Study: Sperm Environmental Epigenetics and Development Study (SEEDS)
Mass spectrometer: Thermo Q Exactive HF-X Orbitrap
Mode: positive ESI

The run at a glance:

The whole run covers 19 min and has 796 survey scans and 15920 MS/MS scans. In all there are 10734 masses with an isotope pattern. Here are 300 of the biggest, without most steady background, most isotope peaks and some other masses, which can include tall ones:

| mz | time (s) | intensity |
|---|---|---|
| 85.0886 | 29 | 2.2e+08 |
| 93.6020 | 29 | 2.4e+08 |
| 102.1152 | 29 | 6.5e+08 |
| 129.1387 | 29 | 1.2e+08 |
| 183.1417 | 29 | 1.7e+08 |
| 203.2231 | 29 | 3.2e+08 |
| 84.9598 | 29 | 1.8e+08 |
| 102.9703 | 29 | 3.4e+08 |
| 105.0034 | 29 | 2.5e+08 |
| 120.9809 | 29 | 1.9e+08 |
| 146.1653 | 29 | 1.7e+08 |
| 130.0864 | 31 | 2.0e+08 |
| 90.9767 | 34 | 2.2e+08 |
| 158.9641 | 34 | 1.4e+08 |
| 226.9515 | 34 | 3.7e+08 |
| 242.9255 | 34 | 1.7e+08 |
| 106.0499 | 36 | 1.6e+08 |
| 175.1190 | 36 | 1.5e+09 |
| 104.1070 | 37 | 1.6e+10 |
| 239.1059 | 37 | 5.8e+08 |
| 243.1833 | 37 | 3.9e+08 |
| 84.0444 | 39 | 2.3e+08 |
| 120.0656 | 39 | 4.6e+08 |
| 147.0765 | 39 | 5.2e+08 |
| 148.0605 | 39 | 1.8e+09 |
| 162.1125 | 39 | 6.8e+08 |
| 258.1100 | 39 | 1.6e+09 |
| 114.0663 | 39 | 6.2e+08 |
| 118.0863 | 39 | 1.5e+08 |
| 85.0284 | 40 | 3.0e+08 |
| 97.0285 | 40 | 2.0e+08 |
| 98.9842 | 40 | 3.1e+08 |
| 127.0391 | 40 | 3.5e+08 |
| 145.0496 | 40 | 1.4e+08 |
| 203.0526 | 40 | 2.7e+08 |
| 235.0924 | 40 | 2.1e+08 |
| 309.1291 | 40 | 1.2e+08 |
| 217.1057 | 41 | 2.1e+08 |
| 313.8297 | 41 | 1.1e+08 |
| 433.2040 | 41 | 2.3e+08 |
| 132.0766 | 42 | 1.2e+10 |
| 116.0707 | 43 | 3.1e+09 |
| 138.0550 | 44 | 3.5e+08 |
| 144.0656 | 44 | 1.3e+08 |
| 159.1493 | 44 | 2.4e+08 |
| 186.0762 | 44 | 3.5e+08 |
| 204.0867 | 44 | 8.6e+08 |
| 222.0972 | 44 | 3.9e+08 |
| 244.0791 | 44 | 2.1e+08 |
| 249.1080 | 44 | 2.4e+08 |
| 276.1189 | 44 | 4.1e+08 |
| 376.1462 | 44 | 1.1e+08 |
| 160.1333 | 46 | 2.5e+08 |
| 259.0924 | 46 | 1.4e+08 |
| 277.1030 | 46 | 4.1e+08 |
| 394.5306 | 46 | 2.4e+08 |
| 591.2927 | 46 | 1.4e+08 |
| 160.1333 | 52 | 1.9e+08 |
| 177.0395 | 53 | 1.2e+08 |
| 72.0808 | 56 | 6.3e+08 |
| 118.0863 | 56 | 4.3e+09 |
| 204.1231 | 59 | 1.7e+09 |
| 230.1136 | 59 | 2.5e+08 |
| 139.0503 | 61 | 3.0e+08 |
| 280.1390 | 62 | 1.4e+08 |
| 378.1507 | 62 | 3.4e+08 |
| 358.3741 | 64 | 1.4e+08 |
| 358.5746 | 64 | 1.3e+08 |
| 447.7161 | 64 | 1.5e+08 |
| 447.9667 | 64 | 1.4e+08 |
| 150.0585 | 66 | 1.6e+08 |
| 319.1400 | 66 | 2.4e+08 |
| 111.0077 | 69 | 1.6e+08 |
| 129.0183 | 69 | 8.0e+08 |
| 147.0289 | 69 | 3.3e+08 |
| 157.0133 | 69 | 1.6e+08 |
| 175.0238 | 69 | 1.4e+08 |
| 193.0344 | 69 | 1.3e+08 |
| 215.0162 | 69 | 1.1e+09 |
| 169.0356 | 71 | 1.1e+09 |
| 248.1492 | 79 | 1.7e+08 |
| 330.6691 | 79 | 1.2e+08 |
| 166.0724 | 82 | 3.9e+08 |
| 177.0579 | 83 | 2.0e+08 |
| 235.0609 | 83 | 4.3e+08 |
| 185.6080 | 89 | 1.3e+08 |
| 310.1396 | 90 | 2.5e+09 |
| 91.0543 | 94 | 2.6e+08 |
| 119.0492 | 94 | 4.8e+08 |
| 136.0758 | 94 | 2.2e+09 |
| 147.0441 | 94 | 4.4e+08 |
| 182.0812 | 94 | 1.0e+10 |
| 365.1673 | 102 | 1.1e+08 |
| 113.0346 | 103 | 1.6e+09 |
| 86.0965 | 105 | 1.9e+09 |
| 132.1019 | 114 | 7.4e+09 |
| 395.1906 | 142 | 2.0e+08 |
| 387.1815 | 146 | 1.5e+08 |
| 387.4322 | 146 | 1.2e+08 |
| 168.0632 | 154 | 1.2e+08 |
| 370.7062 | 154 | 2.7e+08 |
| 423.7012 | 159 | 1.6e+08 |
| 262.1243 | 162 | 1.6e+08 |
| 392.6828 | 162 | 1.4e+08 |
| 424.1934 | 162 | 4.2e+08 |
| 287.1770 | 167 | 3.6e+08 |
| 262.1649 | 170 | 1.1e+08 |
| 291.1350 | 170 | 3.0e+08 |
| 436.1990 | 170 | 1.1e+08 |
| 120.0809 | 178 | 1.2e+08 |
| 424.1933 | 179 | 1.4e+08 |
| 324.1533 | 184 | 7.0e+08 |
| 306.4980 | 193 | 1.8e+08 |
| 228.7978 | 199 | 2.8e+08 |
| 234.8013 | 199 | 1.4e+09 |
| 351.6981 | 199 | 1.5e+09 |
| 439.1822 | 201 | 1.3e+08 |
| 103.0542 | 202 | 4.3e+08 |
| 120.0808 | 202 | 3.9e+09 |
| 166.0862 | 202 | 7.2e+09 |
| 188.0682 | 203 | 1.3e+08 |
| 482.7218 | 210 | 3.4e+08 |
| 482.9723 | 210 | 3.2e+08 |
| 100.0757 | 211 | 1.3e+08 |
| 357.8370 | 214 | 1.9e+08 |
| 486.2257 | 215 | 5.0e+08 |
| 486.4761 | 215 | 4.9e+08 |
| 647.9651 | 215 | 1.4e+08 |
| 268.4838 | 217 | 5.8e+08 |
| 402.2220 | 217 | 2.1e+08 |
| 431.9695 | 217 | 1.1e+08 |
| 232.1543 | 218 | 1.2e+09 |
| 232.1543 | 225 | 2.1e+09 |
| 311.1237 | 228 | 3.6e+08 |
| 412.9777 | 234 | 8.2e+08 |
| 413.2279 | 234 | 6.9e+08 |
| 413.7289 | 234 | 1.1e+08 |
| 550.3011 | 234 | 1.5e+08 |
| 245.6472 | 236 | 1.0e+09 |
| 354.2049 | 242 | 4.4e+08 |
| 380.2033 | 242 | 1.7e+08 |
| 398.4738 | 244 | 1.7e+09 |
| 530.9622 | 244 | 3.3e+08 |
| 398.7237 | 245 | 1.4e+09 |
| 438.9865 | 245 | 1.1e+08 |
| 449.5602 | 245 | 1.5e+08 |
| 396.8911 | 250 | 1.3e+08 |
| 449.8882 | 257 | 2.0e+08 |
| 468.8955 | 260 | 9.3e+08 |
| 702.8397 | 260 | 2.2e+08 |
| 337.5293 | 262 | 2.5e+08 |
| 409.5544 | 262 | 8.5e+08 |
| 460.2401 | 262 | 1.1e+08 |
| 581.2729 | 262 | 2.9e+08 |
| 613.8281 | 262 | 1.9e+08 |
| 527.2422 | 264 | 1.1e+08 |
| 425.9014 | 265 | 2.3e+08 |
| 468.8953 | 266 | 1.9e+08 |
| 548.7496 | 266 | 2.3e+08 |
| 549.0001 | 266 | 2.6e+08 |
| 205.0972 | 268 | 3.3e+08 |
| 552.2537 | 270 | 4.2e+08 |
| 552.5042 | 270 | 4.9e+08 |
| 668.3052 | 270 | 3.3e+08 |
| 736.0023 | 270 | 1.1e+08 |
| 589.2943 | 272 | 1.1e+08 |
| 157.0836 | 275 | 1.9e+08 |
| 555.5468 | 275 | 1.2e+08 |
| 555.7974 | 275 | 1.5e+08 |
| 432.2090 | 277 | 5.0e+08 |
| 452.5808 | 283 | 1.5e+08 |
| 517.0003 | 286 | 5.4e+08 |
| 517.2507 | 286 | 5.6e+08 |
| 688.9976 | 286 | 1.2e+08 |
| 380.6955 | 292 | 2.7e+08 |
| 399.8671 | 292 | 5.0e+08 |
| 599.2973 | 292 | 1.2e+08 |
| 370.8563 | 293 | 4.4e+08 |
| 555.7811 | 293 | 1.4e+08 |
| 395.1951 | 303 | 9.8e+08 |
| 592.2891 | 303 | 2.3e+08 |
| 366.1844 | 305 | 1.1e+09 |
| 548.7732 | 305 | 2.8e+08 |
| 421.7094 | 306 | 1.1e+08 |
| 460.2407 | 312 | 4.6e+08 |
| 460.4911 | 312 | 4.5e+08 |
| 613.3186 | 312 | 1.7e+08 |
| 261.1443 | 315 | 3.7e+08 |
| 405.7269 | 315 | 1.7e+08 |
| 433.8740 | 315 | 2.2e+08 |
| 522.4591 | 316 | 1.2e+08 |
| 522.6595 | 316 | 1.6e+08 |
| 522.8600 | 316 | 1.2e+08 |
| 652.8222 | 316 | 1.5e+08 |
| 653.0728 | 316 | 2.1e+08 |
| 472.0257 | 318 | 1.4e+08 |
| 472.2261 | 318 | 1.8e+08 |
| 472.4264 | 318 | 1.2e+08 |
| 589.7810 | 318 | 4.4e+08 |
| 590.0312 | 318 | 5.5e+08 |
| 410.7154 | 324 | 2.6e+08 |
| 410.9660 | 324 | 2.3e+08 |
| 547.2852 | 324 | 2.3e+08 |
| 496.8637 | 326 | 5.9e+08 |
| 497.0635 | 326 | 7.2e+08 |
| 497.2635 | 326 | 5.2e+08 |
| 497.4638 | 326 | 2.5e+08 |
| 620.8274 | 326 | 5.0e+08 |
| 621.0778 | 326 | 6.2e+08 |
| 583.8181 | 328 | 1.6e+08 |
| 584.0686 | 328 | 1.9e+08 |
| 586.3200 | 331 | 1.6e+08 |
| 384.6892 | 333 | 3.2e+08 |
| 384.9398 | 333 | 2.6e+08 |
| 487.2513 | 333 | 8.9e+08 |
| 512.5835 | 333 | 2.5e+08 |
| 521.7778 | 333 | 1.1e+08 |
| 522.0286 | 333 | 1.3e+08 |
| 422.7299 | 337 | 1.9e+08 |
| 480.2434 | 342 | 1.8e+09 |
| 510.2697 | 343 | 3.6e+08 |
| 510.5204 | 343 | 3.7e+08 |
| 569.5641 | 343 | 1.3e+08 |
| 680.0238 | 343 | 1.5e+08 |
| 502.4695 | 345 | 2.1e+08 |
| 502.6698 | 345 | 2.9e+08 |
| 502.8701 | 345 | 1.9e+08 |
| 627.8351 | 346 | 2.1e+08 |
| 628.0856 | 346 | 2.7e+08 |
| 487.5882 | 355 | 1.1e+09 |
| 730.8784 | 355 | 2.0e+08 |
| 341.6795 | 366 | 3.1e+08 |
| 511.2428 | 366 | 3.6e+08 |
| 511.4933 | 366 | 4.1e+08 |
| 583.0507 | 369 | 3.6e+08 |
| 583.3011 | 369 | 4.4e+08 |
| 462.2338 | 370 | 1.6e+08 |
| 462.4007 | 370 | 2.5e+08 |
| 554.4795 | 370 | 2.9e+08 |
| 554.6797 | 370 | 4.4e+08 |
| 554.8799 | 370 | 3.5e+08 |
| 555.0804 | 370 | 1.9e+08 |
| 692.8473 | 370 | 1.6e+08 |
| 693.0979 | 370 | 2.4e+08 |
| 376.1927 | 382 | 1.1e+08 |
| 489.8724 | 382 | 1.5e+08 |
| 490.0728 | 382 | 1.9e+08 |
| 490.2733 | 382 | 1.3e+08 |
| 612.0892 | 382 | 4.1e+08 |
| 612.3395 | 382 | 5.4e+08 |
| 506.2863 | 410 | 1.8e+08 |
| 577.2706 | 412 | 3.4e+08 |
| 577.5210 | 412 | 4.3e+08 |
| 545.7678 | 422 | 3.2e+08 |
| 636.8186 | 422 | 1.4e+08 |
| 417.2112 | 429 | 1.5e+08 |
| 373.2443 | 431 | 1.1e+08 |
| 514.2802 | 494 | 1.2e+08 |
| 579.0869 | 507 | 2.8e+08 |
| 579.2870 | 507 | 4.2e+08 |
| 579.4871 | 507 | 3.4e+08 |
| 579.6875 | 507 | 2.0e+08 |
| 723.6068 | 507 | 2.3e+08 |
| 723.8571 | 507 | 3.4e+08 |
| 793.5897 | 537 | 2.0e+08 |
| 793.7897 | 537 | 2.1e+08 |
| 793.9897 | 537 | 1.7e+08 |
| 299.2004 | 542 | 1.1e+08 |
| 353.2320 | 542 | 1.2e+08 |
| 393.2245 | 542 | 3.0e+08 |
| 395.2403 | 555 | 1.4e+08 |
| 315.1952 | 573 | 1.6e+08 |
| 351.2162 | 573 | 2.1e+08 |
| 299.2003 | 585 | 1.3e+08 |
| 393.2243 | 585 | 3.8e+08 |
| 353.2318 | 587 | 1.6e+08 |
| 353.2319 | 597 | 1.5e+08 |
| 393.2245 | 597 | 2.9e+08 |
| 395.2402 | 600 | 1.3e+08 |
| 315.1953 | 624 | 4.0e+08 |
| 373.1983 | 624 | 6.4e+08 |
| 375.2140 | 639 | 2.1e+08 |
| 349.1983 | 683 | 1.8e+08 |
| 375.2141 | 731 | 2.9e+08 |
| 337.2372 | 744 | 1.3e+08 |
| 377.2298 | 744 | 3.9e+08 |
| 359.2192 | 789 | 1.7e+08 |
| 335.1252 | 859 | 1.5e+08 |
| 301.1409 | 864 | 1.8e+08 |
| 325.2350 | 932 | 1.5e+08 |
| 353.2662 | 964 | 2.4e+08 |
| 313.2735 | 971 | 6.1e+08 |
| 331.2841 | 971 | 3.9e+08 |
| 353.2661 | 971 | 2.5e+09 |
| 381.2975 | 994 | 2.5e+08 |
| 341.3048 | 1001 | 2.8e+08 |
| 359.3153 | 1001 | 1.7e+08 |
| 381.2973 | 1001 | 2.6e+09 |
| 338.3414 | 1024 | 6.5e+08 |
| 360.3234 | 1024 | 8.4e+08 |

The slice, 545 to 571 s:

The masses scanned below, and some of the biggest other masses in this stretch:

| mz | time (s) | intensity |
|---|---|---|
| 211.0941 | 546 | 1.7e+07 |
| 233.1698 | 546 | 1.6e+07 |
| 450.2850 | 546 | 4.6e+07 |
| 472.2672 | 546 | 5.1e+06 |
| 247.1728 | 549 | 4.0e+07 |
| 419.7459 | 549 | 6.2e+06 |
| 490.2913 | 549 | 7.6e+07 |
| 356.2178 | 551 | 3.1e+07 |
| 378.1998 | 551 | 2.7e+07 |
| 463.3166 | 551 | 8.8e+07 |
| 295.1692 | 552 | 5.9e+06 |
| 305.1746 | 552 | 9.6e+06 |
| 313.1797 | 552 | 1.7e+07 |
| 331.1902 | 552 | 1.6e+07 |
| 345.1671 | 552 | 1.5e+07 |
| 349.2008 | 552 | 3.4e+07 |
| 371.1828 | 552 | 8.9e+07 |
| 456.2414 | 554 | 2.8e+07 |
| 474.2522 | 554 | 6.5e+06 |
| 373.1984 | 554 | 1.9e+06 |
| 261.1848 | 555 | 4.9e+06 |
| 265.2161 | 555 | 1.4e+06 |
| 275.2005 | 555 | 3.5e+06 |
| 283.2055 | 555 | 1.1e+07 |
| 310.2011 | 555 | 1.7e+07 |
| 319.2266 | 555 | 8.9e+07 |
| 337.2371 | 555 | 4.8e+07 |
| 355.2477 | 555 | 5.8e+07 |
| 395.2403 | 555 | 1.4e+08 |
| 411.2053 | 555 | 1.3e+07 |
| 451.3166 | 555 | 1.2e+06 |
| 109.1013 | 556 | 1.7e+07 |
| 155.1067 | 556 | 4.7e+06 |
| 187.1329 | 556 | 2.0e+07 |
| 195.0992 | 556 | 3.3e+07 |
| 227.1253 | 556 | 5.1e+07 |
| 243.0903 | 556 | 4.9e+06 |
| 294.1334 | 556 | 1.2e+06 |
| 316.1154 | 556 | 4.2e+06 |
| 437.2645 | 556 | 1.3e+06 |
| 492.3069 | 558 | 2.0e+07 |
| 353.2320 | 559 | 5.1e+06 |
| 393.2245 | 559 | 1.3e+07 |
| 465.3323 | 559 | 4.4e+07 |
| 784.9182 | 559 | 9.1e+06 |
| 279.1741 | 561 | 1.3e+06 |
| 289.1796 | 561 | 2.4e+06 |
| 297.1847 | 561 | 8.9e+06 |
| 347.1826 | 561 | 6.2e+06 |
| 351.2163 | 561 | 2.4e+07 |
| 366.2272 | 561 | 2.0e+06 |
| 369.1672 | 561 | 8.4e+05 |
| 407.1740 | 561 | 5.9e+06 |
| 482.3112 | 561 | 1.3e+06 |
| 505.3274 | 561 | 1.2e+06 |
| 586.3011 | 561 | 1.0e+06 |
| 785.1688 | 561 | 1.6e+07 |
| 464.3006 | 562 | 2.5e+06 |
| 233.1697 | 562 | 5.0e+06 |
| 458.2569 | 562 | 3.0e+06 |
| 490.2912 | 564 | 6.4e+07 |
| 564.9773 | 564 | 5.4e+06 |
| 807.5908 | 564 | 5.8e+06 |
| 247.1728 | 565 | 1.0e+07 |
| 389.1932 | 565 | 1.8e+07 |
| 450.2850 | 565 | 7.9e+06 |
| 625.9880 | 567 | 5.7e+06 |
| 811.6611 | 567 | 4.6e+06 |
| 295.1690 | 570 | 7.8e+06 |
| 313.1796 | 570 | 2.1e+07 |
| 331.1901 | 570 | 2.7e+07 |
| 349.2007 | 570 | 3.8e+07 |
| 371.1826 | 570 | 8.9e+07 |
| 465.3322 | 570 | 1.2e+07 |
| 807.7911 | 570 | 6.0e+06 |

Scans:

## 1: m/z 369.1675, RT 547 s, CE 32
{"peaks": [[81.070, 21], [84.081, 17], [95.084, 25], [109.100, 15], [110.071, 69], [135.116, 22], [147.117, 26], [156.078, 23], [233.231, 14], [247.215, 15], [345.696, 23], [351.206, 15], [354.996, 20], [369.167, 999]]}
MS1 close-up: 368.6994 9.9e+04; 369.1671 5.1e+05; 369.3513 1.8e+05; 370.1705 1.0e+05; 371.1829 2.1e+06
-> Fragments with one fitting formula: 147.117 C11H15+, 110.071 C5H8N3+, 84.081 C5H10N+, 81.070 C6H9+. Possible markers: 110.071 (histidine immonium), 84.081 (lysine or pipecolate immonium). No confident formula. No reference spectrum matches.

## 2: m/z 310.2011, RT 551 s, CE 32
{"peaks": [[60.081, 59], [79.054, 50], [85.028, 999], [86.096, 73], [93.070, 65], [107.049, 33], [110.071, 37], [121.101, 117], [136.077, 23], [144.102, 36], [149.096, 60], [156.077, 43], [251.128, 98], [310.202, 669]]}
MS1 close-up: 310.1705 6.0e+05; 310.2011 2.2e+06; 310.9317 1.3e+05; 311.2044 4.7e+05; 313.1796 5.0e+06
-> Fragments are those of a acylcarnitine. Mass fits CAR 10:3, C17H27NO4, as [M+H]+.
Peak assignments:
- m/z 60.081 C3H10N+
- m/z 79.054 C6H7+
- m/z 85.028 C4H5O2+
- m/z 86.096 C5H12N+
- m/z 93.070 C7H9+
- m/z 121.101 C9H13+ loss of C8H15NO4
- m/z 149.096 C10H13O+ loss of C7H15NO3
- m/z 251.128 C14H19O4+ loss of C3H9N
- m/z 310.202 C17H28NO4+ (precursor)

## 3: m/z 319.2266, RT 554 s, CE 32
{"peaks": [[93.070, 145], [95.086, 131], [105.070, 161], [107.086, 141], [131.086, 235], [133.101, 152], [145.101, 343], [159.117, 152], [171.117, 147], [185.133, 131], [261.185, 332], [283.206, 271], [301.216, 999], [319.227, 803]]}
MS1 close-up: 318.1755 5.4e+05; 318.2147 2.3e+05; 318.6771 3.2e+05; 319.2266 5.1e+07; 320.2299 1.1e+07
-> Ion formula C20H31O3+; adduct and structure open.
Peak assignments:
- m/z 93.070 C7H9+
- m/z 95.086 C7H11+
- m/z 105.070 C8H9+
- m/z 107.086 C8H11+
- m/z 131.086 C10H11+ loss of C10H20O3
- m/z 133.101 C10H13+ loss of C10H18O3
- m/z 145.101 C11H13+ loss of C9H18O3
- m/z 159.117 C12H15+ loss of C8H16O3
- m/z 171.117 C13H15+ loss of C7H16O3
- m/z 185.133 C14H17+ loss of C6H14O3
- m/z 261.185 C17H25O2+ loss of C3H6O
- m/z 283.206 C20H27O+ loss of 2 H2O
- m/z 301.216 C20H29O2+ loss of H2O
- m/z 319.227 C20H31O3+ (precursor)

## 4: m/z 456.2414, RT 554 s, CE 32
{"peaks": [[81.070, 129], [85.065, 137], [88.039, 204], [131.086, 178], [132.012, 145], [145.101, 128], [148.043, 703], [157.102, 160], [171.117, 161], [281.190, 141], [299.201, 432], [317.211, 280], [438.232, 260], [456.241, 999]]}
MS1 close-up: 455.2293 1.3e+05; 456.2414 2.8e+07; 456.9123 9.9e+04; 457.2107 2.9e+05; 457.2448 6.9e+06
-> Ion formula C23H38NO6S+; adduct and structure open.
Peak assignments:
- m/z 81.070 C6H9+
- m/z 85.065 C5H9O+
- m/z 88.039 C3H6NO2+
- m/z 131.086 C10H11+
- m/z 132.012 C4H6NO2S+
- m/z 145.101 C11H13+
- m/z 148.043 C5H10NO2S+
- m/z 157.102 C12H13+
- m/z 171.117 C13H15+
- m/z 281.190 C20H25O+
- m/z 299.201 C20H27O2+
- m/z 317.211 C20H29O3+ loss of C3H9NO3S
- m/z 438.232 C23H36NO5S+ loss of H2O
- m/z 456.241 C23H38NO6S+ (precursor)

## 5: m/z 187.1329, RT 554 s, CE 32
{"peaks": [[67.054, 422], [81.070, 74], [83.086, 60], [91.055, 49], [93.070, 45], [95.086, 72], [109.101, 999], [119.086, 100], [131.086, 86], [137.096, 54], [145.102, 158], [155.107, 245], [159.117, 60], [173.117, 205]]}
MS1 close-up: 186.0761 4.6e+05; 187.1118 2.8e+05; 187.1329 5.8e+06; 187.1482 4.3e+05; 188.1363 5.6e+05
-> C10H19O3+; most likely C10H18O3 as [M+H]+. No structure assigned.
Peak assignments:
- m/z 67.054 C5H7+ loss of C5H12O3
- m/z 81.070 C6H9+ loss of C4H10O3
- m/z 83.086 C6H11+ loss of C4H8O3
- m/z 91.055 C7H7+
- m/z 93.070 C7H9+
- m/z 95.086 C7H11+ loss of C3H8O3
- m/z 109.101 C8H13+ loss of C2H6O3
- m/z 119.086 C9H11+
- m/z 137.096 C9H13O+
- m/z 155.107 C9H15O2+ loss of CH4O
- m/z 173.117 C9H17O3+ loss of CH2
Structure candidates for C10H18O3 [M+H]+, most likely first:
- Methyl 9-oxononanoate, COC(=O)CCCCCCCC=O: 0.31
- something else: 0.69

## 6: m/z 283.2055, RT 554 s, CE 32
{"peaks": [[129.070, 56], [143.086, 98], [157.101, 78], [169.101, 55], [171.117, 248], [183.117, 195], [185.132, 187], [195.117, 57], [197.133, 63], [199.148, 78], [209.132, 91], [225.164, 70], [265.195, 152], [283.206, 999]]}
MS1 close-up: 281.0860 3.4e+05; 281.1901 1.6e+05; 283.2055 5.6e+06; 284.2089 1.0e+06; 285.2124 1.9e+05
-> Elutes with scan 3, whose fragments include this mass, so it may be a piece broken off in the ion source. Without that clue: Ion formula C20H27O+; adduct and structure open.
Peak assignments:
- m/z 129.070 C10H9+ loss of C10H18O
- m/z 143.086 C11H11+ loss of C9H16O
- m/z 157.101 C12H13+ loss of C8H14O
- m/z 169.101 C13H13+ loss of C7H14O
- m/z 171.117 C13H15+ loss of C7H12O
- m/z 183.117 C14H15+ loss of C6H12O
- m/z 185.132 C14H17+ loss of C6H10O
- m/z 195.117 C15H15+ loss of C5H12O
- m/z 197.133 C15H17+ loss of C5H10O
- m/z 199.148 C15H19+ loss of C5H8O
- m/z 209.132 C16H17+ loss of C4H10O
- m/z 225.164 C17H21+ loss of C3H6O
- m/z 265.195 C20H25+ loss of H2O
- m/z 283.206 C20H27O+ (precursor)

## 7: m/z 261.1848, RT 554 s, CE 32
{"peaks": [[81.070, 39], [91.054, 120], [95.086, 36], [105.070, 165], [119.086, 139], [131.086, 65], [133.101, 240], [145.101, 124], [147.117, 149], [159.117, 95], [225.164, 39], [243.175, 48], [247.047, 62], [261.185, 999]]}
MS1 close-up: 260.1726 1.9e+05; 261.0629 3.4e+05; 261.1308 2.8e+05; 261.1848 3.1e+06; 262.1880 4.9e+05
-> Elutes with scan 3, which has this ion among its fragments, so it may be a piece broken off in the ion source. Going by this scan only: Ion formula C17H25O2+; adduct and structure open.
Peak assignments:
- m/z 81.070 C6H9+ loss of C11H16O2
- m/z 91.054 C7H7+ loss of C10H18O2
- m/z 95.086 C7H11+ loss of C10H14O2
- m/z 105.070 C8H9+ loss of C9H16O2
- m/z 119.086 C9H11+ loss of C8H14O2
- m/z 131.086 C10H11+ loss of C7H14O2
- m/z 133.101 C10H13+ loss of C7H12O2
- m/z 145.101 C11H13+ loss of C6H12O2
- m/z 147.117 C11H15+ loss of C6H10O2
- m/z 159.117 C12H15+ loss of C5H10O2
- m/z 225.164 C17H21+ loss of 2 H2O
- m/z 243.175 C17H23O+ loss of H2O
- m/z 261.185 C17H25O2+ (precursor)

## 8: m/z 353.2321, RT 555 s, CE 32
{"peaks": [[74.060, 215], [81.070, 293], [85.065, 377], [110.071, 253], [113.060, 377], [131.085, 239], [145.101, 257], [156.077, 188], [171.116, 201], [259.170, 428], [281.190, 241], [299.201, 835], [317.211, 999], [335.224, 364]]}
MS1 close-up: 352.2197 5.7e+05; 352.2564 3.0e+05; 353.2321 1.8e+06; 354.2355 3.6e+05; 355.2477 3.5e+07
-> The ion is best explained as C20H33O5+.
Peak assignments:
- m/z 81.070 C6H9+
- m/z 85.065 C5H9O+
- m/z 113.060 C6H9O2+
- m/z 131.085 C10H11+
- m/z 145.101 C11H13+
- m/z 171.116 C13H15+
- m/z 259.170 C17H23O2+
- m/z 281.190 C20H25O+
- m/z 299.201 C20H27O2+ loss of 3 H2O
- m/z 317.211 C20H29O3+ loss of 2 H2O

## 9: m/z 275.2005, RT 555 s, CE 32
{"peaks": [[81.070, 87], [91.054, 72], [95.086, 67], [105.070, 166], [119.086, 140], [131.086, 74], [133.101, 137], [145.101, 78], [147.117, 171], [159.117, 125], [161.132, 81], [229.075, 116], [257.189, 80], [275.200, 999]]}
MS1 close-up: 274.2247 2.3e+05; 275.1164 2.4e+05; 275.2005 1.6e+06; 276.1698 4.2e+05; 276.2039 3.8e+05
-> Ion formula C18H27O2+; adduct and structure open. Likely class: Fatty Acyls.
Peak assignments:
- m/z 81.070 C6H9+ loss of C12H18O2
- m/z 91.054 C7H7+ loss of C11H20O2
- m/z 95.086 C7H11+ loss of C11H16O2
- m/z 105.070 C8H9+ loss of C10H18O2
- m/z 119.086 C9H11+ loss of C9H16O2
- m/z 131.086 C10H11+ loss of C8H16O2
- m/z 133.101 C10H13+ loss of C8H14O2
- m/z 145.101 C11H13+ loss of C7H14O2
- m/z 147.117 C11H15+ loss of C7H12O2
- m/z 159.117 C12H15+ loss of C6H12O2
- m/z 161.132 C12H17+ loss of C6H10O2
- m/z 257.189 C18H25O+ loss of H2O
- m/z 275.200 C18H27O2+ (precursor)

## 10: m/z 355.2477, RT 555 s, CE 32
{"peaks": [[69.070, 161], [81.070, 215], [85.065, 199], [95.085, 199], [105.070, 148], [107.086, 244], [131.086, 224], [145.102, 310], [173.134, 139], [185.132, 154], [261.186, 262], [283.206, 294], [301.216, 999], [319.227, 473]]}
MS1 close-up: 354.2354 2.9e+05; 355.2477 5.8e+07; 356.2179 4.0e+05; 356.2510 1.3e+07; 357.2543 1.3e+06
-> Ion formula C20H35O5+; adduct and structure open.
Peak assignments:
- m/z 69.070 C5H9+
- m/z 81.070 C6H9+
- m/z 85.065 C5H9O+
- m/z 95.085 C7H11+
- m/z 105.070 C8H9+
- m/z 107.086 C8H11+
- m/z 131.086 C10H11+
- m/z 145.102 C11H13+
- m/z 173.134 C13H17+
- m/z 261.186 C17H25O2+
- m/z 283.206 C20H27O+
- m/z 301.216 C20H29O2+ loss of 3 H2O
- m/z 319.227 C20H31O3+ loss of 2 H2O
Structure candidates for C20H34O5 [M+H]+, most likely first:
- CC1CCC2(CO)C(C(=O)O)=CCCC2C1(C)CCC(CO)CCO: 0.06
- dinoprost, CCCCCC(O)C=CC1C(O)CC(O)C1CC=CCCCC(=O)O: 0.05
- something else: 0.89

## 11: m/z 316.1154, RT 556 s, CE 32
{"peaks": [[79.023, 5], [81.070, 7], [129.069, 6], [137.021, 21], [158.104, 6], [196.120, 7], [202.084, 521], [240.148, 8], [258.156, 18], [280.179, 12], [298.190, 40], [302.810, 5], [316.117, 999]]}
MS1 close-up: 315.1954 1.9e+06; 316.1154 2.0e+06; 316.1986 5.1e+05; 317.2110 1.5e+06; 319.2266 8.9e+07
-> C15H19NNaO5+; most likely C15H19NO5 as [M+Na]+. No structure assigned. Likely class: Carboxylic acids and derivatives. Another ion of the same compound would help confirm this.
Peak assignments:
- m/z 137.021 C5H6NaO3+ loss of C10H13NO2
- m/z 202.084 C10H13NNaO2+ loss of C5H6O3
- m/z 316.117 C15H19NNaO5+ (precursor)

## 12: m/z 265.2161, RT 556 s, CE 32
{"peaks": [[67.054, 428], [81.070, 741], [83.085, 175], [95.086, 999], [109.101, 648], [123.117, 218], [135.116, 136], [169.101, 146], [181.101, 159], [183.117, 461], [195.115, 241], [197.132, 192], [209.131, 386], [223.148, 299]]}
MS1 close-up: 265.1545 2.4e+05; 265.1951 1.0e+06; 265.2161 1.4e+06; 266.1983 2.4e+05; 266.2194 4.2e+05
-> Ion formula C17H29O2+; adduct and structure open.
Peak assignments:
- m/z 67.054 C5H7+ loss of C12H22O2
- m/z 81.070 C6H9+ loss of C11H20O2
- m/z 83.085 C6H11+ loss of C11H18O2
- m/z 95.086 C7H11+ loss of C10H18O2
- m/z 109.101 C8H13+ loss of C9H16O2
- m/z 123.117 C9H15+ loss of C8H14O2
- m/z 135.116 C10H15+ loss of C7H14O2

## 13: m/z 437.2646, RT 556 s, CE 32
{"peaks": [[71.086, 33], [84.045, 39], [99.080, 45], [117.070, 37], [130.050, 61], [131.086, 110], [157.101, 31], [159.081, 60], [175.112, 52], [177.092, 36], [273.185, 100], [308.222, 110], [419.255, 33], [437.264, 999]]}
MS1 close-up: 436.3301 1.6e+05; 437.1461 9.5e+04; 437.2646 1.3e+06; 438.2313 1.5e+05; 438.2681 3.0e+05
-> Ion formula probably C23H37N2O6+.
Peak assignments:
- m/z 71.086 C5H11+
- m/z 84.045 C4H6NO+
- m/z 99.080 C6H11O+
- m/z 117.070 C9H9+
- m/z 130.050 C5H8NO3+
- m/z 131.086 C10H11+
- m/z 157.101 C12H13+
- m/z 159.081 C11H11O+
- m/z 175.112 C12H15O+
- m/z 177.092 C11H13O2+
- m/z 273.185 C18H25O2+ loss of C5H12N2O4
- m/z 308.222 C18H30NO3+ loss of C5H7NO3
- m/z 419.255 C23H35N2O5+ loss of H2O
- m/z 437.264 C23H37N2O6+ (precursor)

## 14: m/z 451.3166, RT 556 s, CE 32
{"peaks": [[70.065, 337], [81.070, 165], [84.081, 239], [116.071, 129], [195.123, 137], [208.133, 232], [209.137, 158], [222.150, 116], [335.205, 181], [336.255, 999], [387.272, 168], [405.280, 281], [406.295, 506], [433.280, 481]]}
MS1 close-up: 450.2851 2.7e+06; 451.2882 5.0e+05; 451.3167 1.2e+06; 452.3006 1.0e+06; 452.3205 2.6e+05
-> Ion formula probably C25H43N2O5+.
Peak assignments:
- m/z 70.065 C4H8N+
- m/z 81.070 C6H9+
- m/z 84.081 C5H10N+
- m/z 116.071 C5H10NO2+
- m/z 195.123 C8H19O5+
- m/z 208.133 C12H18NO2+
- m/z 222.150 C13H20NO2+
- m/z 336.255 C23H32N2+•
- m/z 406.295 C24H40NO4+ loss of CH3NO

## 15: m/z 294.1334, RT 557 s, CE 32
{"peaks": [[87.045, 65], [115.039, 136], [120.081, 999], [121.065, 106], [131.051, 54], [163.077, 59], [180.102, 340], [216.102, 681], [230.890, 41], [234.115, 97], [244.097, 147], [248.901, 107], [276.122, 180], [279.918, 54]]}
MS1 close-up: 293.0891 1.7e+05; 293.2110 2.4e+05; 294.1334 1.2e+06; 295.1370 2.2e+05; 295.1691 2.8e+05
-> Comes out with scan 11, and together they fit one molecule, C15H19NO5, as [M+Na]+ there and [M+H]+ here. That would make the ion C15H20NO5+.
Peak assignments:
- m/z 87.045 C4H7O2+
- m/z 115.039 C5H7O3+ loss of C10H13NO2
- m/z 120.081 C8H10N+ loss of C7H10O5
- m/z 121.065 C8H9O+ loss of C7H11NO4
- m/z 180.102 C10H14NO2+ loss of C5H6O3
- m/z 216.102 C13H14NO2+ loss of C2H6O3
- m/z 244.097 C14H14NO3+
Structure candidates for C15H19NO5 [M+H]+, most likely first:
- COC(=O)C(Cc1ccccc1)NC(=O)CC(C)C(=O)O: 0.06
- COC(=O)C(Cc1ccccc1)NC(=O)CCCC(=O)O: 0.05
- COC(=O)C(Cc1ccccc1)NC(=O)C(C)CC(=O)O: 0.05
- something else: 0.84

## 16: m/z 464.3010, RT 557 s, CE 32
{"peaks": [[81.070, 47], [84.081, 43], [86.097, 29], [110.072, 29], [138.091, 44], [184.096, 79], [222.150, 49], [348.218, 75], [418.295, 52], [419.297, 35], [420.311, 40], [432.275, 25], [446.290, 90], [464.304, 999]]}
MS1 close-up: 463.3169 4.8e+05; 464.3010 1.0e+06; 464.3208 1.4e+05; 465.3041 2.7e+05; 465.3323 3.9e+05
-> Ion formula C26H42NO6+; adduct and structure open.
Peak assignments:
- m/z 81.070 C6H9+
- m/z 84.081 C5H10N+
- m/z 86.097 C5H12N+
- m/z 138.091 C8H12NO+
- m/z 184.096 C9H14NO3+
- m/z 222.150 C13H20NO2+
- m/z 348.218 C20H30NO4+ loss of C6H12O2
- m/z 418.295 C25H40NO4+ loss of CH2O2
- m/z 420.311 C25H42NO4+ loss of CO2
- m/z 432.275 C25H38NO5+ loss of CH4O
- m/z 446.290 C26H40NO5+ loss of H2O
- m/z 464.304 C26H42NO6+ (precursor)

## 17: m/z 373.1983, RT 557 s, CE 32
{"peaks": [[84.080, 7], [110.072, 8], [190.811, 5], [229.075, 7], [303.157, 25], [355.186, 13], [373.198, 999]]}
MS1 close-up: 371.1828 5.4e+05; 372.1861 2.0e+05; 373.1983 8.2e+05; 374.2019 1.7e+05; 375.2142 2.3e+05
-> Fragments with one fitting formula: 110.072 C5H8N3+, 84.080 C5H10N+. Possible markers: 110.072 (histidine immonium), 84.080 (lysine or pipecolate immonium). No confident formula. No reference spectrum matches.

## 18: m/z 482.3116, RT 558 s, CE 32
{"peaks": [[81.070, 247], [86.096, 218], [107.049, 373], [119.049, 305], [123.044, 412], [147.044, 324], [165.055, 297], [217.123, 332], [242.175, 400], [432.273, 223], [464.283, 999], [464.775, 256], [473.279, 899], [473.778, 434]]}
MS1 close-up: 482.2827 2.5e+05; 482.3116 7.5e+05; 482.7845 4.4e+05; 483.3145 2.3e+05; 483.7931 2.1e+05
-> Ion formula C26H44NO7+; adduct and structure open. This scan alone may not settle the call. The spectrum may be mixed.

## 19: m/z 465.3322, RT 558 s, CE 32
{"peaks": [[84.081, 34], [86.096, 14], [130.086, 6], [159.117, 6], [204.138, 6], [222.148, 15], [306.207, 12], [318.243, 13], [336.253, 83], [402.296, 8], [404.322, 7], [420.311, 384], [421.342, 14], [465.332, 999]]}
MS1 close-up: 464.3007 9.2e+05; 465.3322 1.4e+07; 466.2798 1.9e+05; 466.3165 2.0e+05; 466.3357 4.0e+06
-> Ion formula probably C26H45N2O5+.
Peak assignments:
- m/z 84.081 C5H10N+
- m/z 222.148 C13H20NO2+
- m/z 336.253 C20H34NO3+ loss of C6H11NO2
- m/z 420.311 C25H42NO4+ loss of CH3NO
- m/z 465.332 C26H45N2O5+ (precursor)

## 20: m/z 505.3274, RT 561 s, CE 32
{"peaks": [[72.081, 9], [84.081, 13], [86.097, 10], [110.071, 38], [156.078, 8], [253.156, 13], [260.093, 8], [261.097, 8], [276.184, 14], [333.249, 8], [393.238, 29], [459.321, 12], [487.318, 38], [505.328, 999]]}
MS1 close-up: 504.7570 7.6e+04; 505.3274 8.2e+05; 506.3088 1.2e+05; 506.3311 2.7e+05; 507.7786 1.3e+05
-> Ion formula C28H45N2O6+; adduct and structure open. Another ion of the same compound would help confirm this.
Peak assignments:
- m/z 72.081 C4H10N+
- m/z 84.081 C5H10N+
- m/z 86.097 C5H12N+
- m/z 253.156 C13H21N2O3+
- m/z 260.093 C14H14NO4+
- m/z 276.184 C16H24N2O2+•
- m/z 393.238 C21H33N2O5+ loss of C7H12O
- m/z 459.321 C27H43N2O4+ loss of CH2O2
- m/z 487.318 C28H43N2O5+ loss of H2O
- m/z 505.328 C28H45N2O6+ (precursor)

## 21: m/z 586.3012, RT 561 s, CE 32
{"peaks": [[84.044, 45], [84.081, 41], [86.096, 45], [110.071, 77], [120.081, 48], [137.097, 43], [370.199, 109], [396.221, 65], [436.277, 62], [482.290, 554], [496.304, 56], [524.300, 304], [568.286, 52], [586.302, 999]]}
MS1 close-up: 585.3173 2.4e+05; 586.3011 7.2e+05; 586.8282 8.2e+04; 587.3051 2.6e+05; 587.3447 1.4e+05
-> Ion formula probably C32H44NO9+. Another ion of the same compound would help confirm this.
Peak assignments:
- m/z 84.044 C4H6NO+
- m/z 84.081 C5H10N+
- m/z 86.096 C5H12N+
- m/z 120.081 C8H10N+
- m/z 137.097 C9H13O+
- m/z 370.199 C19H30O7+•
- m/z 482.290 C29H40NO5+ loss of C3H4O4
- m/z 496.304 C30H42NO5+ loss of C2H2O4
- m/z 524.300 C31H42NO6+ loss of CH2O3
- m/z 586.302 C32H44NO9+ (precursor)

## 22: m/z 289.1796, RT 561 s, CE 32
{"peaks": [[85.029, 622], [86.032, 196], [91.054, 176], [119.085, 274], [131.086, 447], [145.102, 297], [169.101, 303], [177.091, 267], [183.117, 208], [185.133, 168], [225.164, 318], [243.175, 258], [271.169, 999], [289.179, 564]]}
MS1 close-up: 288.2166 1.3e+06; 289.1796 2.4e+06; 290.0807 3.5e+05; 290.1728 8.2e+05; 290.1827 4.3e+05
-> Ion formula C18H25O3+; adduct and structure open.
Peak assignments:
- m/z 85.029 C4H5O2+
- m/z 91.054 C7H7+ loss of C11H18O3
- m/z 119.085 C9H11+ loss of C9H14O3
- m/z 131.086 C10H11+ loss of C8H14O3
- m/z 145.102 C11H13+ loss of C7H12O3
- m/z 169.101 C13H13+ loss of C5H12O3
- m/z 177.091 C11H13O2+ loss of C7H12O
- m/z 183.117 C14H15+ loss of C4H10O3
- m/z 185.133 C14H17+ loss of C4H8O3
- m/z 225.164 C17H21+ loss of CH2O2 + H2O
- m/z 243.175 C17H23O+ loss of CH2O2
- m/z 271.169 C18H23O2+ loss of H2O
- m/z 289.179 C18H25O3+ (precursor)

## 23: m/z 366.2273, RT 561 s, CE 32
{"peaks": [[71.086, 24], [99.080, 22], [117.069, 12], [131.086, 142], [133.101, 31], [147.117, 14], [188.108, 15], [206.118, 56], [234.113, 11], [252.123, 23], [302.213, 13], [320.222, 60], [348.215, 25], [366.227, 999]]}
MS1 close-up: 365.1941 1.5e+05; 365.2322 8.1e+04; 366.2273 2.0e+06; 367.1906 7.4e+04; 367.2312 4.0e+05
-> C20H32NO5+; most likely C20H31NO5 as [M+H]+. No structure assigned.
Peak assignments:
- m/z 71.086 C5H11+
- m/z 99.080 C6H11O+
- m/z 117.069 C9H9+
- m/z 131.086 C10H11+
- m/z 133.101 C10H13+
- m/z 147.117 C11H15+
- m/z 188.108 C12H14NO+ loss of C8H18O4
- m/z 206.118 C12H16NO2+ loss of C8H16O3
- m/z 234.113 C13H16NO3+ loss of C7H16O2
- m/z 252.123 C13H18NO4+ loss of C7H14O
- m/z 320.222 C19H30NO3+ loss of CH2O2
- m/z 366.227 C20H32NO5+ (precursor)

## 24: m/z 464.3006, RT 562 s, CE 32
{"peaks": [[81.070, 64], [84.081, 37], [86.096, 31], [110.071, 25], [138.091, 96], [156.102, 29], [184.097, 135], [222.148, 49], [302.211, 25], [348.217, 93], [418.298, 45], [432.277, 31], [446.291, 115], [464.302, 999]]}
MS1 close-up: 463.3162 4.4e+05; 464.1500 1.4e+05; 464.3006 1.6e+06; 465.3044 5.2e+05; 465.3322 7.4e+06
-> Ion formula C26H42NO6+; adduct and structure open.
Peak assignments:
- m/z 81.070 C6H9+
- m/z 84.081 C5H10N+
- m/z 86.096 C5H12N+
- m/z 138.091 C8H12NO+
- m/z 156.102 C8H14NO2+
- m/z 184.097 C9H14NO3+
- m/z 222.148 C13H20NO2+
- m/z 302.211 C19H28NO2+ loss of C7H14O4
- m/z 348.217 C20H30NO4+ loss of C6H12O2
- m/z 446.291 C26H40NO5+ loss of H2O
- m/z 464.302 C26H42NO6+ (precursor)

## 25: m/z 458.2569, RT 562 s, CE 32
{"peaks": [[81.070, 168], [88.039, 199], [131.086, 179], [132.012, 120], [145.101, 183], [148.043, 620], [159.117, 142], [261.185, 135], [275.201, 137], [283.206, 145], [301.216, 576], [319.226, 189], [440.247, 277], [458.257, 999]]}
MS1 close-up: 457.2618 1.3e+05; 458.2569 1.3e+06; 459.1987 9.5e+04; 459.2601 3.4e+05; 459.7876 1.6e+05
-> Ion formula C23H40NO6S+; adduct and structure open.
Peak assignments:
- m/z 81.070 C6H9+
- m/z 88.039 C3H6NO2+
- m/z 131.086 C10H11+
- m/z 132.012 C4H6NO2S+
- m/z 145.101 C11H13+
- m/z 148.043 C5H10NO2S+
- m/z 159.117 C12H15+
- m/z 261.185 C17H25O2+ loss of C6H15NO4S
- m/z 275.201 C18H27O2+ loss of C5H13NO4S
- m/z 283.206 C20H27O+
- m/z 301.216 C20H29O2+
- m/z 319.226 C20H31O3+ loss of C3H9NO3S
- m/z 440.247 C23H38NO5S+ loss of H2O
- m/z 458.257 C23H40NO6S+ (precursor)

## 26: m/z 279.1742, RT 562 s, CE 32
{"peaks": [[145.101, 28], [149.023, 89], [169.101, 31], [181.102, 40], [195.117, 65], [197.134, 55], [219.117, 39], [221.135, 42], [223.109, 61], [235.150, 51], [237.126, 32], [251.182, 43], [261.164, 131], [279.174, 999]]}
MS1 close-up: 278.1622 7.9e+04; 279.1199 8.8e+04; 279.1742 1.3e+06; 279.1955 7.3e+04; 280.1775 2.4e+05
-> Ion formula C20H23O+; adduct and structure open. May be an in-source fragment.
Peak assignments:
- m/z 145.101 C11H13+ loss of C9H10O
- m/z 169.101 C13H13+ loss of C7H10O
- m/z 181.102 C14H13+ loss of C6H10O
- m/z 195.117 C15H15+ loss of C5H8O
- m/z 197.134 C15H17+ loss of C5H6O
- m/z 219.117 C17H15+ loss of C3H8O
- m/z 261.164 C20H21+ loss of H2O
- m/z 279.174 C20H23O+ (precursor)

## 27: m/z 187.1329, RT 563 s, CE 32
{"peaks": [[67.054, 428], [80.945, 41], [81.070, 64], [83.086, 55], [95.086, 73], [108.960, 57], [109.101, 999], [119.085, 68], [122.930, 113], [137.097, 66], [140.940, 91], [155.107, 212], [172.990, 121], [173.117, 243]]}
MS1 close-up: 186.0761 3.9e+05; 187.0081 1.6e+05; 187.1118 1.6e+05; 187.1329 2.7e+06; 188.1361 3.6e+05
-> C10H19O3+; most likely C10H18O3 as [M+H]+. No structure assigned.
Peak assignments:
- m/z 67.054 C5H7+ loss of C5H12O3
- m/z 81.070 C6H9+ loss of C4H10O3
- m/z 83.086 C6H11+ loss of C4H8O3
- m/z 95.086 C7H11+ loss of C3H8O3
- m/z 109.101 C8H13+ loss of C2H6O3
- m/z 119.085 C9H11+
- m/z 137.097 C9H13O+
- m/z 155.107 C9H15O2+ loss of CH4O
- m/z 173.117 C9H17O3+ loss of CH2
Structure candidates for C10H18O3 [M+H]+, most likely first:
- Methyl 9-oxononanoate, COC(=O)CCCCCCCC=O: 0.30
- something else: 0.70

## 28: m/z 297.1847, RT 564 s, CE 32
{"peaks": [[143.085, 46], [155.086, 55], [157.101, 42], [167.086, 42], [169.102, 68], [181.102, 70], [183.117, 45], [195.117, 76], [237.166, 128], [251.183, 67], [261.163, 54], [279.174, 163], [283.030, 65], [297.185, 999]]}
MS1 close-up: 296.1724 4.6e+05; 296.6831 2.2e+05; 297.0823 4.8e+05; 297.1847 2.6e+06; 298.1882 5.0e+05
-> Ion formula C20H25O2+; adduct and structure open.
Peak assignments:
- m/z 143.085 C11H11+ loss of C9H14O2
- m/z 155.086 C12H11+ loss of C8H14O2
- m/z 157.101 C12H13+ loss of C8H12O2
- m/z 167.086 C13H11+ loss of C7H14O2
- m/z 169.102 C13H13+ loss of C7H12O2
- m/z 181.102 C14H13+ loss of C6H12O2
- m/z 183.117 C14H15+ loss of C6H10O2
- m/z 195.117 C15H15+ loss of C5H10O2
- m/z 261.163 C20H21+ loss of 2 H2O
- m/z 279.174 C20H23O+ loss of H2O
- m/z 297.185 C20H25O2+ (precursor)

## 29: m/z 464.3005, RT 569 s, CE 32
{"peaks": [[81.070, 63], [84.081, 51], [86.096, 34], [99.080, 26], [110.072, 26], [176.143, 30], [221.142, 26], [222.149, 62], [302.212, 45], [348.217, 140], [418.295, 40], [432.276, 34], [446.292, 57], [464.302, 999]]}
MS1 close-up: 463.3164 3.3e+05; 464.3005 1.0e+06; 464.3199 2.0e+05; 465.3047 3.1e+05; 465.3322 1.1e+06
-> Ion formula C26H42NO6+; adduct and structure open.
Peak assignments:
- m/z 81.070 C6H9+
- m/z 84.081 C5H10N+
- m/z 86.096 C5H12N+
- m/z 99.080 C6H11O+
- m/z 176.143 C12H18N+
- m/z 222.149 C13H20NO2+
- m/z 302.212 C19H28NO2+ loss of C7H14O4
- m/z 348.217 C20H30NO4+ loss of C6H12O2
- m/z 418.295 C25H40NO4+ loss of CH2O2
- m/z 432.276 C25H38NO5+ loss of CH4O
- m/z 446.292 C26H40NO5+ loss of H2O
- m/z 464.302 C26H42NO6+ (precursor)

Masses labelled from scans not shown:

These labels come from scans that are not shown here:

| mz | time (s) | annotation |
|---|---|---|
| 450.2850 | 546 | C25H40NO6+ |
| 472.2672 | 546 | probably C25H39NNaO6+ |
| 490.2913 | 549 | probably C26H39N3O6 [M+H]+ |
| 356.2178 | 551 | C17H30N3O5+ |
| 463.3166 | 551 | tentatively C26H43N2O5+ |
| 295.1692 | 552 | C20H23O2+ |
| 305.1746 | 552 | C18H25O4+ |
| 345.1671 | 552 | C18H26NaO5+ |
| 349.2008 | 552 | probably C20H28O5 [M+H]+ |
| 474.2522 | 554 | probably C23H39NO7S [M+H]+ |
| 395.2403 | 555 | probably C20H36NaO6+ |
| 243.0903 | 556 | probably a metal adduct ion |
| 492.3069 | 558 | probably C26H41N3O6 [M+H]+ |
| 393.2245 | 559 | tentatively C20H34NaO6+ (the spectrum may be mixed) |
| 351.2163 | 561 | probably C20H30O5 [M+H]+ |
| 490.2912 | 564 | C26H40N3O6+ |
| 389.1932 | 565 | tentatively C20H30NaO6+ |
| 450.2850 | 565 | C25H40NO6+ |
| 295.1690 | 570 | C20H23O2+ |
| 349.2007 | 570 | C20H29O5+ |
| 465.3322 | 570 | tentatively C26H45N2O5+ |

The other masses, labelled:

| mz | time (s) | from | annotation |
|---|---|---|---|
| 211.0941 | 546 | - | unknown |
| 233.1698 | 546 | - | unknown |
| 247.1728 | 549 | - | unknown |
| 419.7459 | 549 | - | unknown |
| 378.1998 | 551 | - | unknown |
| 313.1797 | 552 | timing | probably [M+H-2H2O]+ of the molecule that gives 349.2008 (C20H28O5) |
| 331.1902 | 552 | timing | probably [M+H-H2O]+ of the molecule that gives 349.2008 (C20H28O5) |
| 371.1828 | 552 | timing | probably [M+Na]+ of the molecule that gives 349.2008 (C20H28O5) |
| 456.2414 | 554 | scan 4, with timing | probably [M+H-H2O]+ of the molecule that gives 474.2522 (C23H39NO7S) |
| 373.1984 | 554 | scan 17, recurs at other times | unknown (perhaps background, or a peak's tail) |
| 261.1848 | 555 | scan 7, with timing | C17H25O2+, probably an in-source fragment of the molecule that gives 355.2477 (C20H34O5) |
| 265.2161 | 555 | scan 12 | C17H29O2+ |
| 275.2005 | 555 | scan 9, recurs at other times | C18H27O2+ (perhaps background, or a peak's tail) |
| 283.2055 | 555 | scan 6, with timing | C20H27O+, probably an in-source fragment of the molecule that gives 355.2477 (C20H34O5) |
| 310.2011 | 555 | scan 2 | CAR 10:3, C17H27NO4 [M+H]+ |
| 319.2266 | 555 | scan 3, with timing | probably [M+H-2H2O]+ of the molecule that gives 355.2477 (C20H34O5) |
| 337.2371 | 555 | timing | probably [M+H-H2O]+ of the molecule that gives 355.2477 (C20H34O5) |
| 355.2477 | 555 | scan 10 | C20H35O5+, which with 337.2371, 319.2266, 261.1848 and 283.2055 fits [M+H]+ of C20H34O5 |
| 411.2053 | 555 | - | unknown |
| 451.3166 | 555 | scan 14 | tentatively C25H43N2O5+ |
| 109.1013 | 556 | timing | probably an in-source fragment of the molecule that gives 187.1329 (C10H18O3) |
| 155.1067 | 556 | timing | probably an in-source fragment of the molecule that gives 187.1329 (C10H18O3) |
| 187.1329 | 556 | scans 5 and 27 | probably C10H18O3 [M+H]+ |
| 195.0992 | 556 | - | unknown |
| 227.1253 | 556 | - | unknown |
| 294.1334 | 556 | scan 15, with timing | probably [M+H]+ of the molecule that gives 316.1154 (C15H19NO5) |
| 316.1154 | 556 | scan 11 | probably C15H19NO5 [M+Na]+ |
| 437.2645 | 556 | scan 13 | tentatively C23H37N2O6+ |
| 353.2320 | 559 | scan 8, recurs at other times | C20H33O5+ (perhaps background, or a peak's tail) |
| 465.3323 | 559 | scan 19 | tentatively C26H45N2O5+ |
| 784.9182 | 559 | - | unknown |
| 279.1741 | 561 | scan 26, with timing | C20H23O+, probably an in-source fragment of the molecule that gives 297.1847 (C20H25O2+) |
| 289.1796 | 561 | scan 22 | C18H25O3+ |
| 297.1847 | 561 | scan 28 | C20H25O2+ |
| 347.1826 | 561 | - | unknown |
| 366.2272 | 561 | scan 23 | probably C20H31NO5 [M+H]+ |
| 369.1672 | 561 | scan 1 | unknown |
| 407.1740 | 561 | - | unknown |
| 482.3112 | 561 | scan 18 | probably C26H44NO7+ (the spectrum may be mixed) |
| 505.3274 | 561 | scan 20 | probably C28H45N2O6+ |
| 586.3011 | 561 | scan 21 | tentatively C32H44NO9+ |
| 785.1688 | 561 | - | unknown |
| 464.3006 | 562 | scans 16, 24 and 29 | C26H42NO6+ |
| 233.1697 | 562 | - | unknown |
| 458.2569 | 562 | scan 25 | C23H40NO6S+ |
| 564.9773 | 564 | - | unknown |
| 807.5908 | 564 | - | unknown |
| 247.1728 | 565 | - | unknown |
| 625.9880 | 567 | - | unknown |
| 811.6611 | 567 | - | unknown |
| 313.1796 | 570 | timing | probably [M+H-2H2O]+ of the molecule that gives 349.2007 (C20H28O5) |
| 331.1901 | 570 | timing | probably [M+H-H2O]+ of the molecule that gives 349.2007 (C20H28O5) |
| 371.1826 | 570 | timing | probably [M+Na]+ of the molecule that gives 349.2007 (C20H28O5) |
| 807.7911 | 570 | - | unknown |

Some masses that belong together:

- At 552 s, 4 masses probably come from one molecule, C20H28O5: 349.2008 [M+H]+, 371.1828 [M+Na]+, 331.1902 [M+H-H2O]+ and 313.1797 [M+H-2H2O]+.
- At 554 s, 2 masses probably come from one molecule, C23H39NO7S: 474.2522 [M+H]+ and 456.2414 [M+H-H2O]+.
- At 555 s, 5 masses probably come from one molecule, C20H34O5: 355.2477 [M+H]+, 337.2371 [M+H-H2O]+, 319.2266 [M+H-2H2O]+, 261.1848 fragment and 283.2055 fragment.
- At 556 s, 3 masses probably come from one molecule, C10H18O3: 187.1329 [M+H]+, 109.1013 fragment and 155.1067 fragment.
- At 556 s, 2 masses probably come from one molecule, C15H19NO5: 316.1154 [M+Na]+ and 294.1334 [M+H]+.
- At 570 s, 4 masses probably come from one molecule, C20H28O5: 349.2007 [M+H]+, 371.1826 [M+Na]+, 331.1901 [M+H-H2O]+ and 313.1796 [M+H-2H2O]+.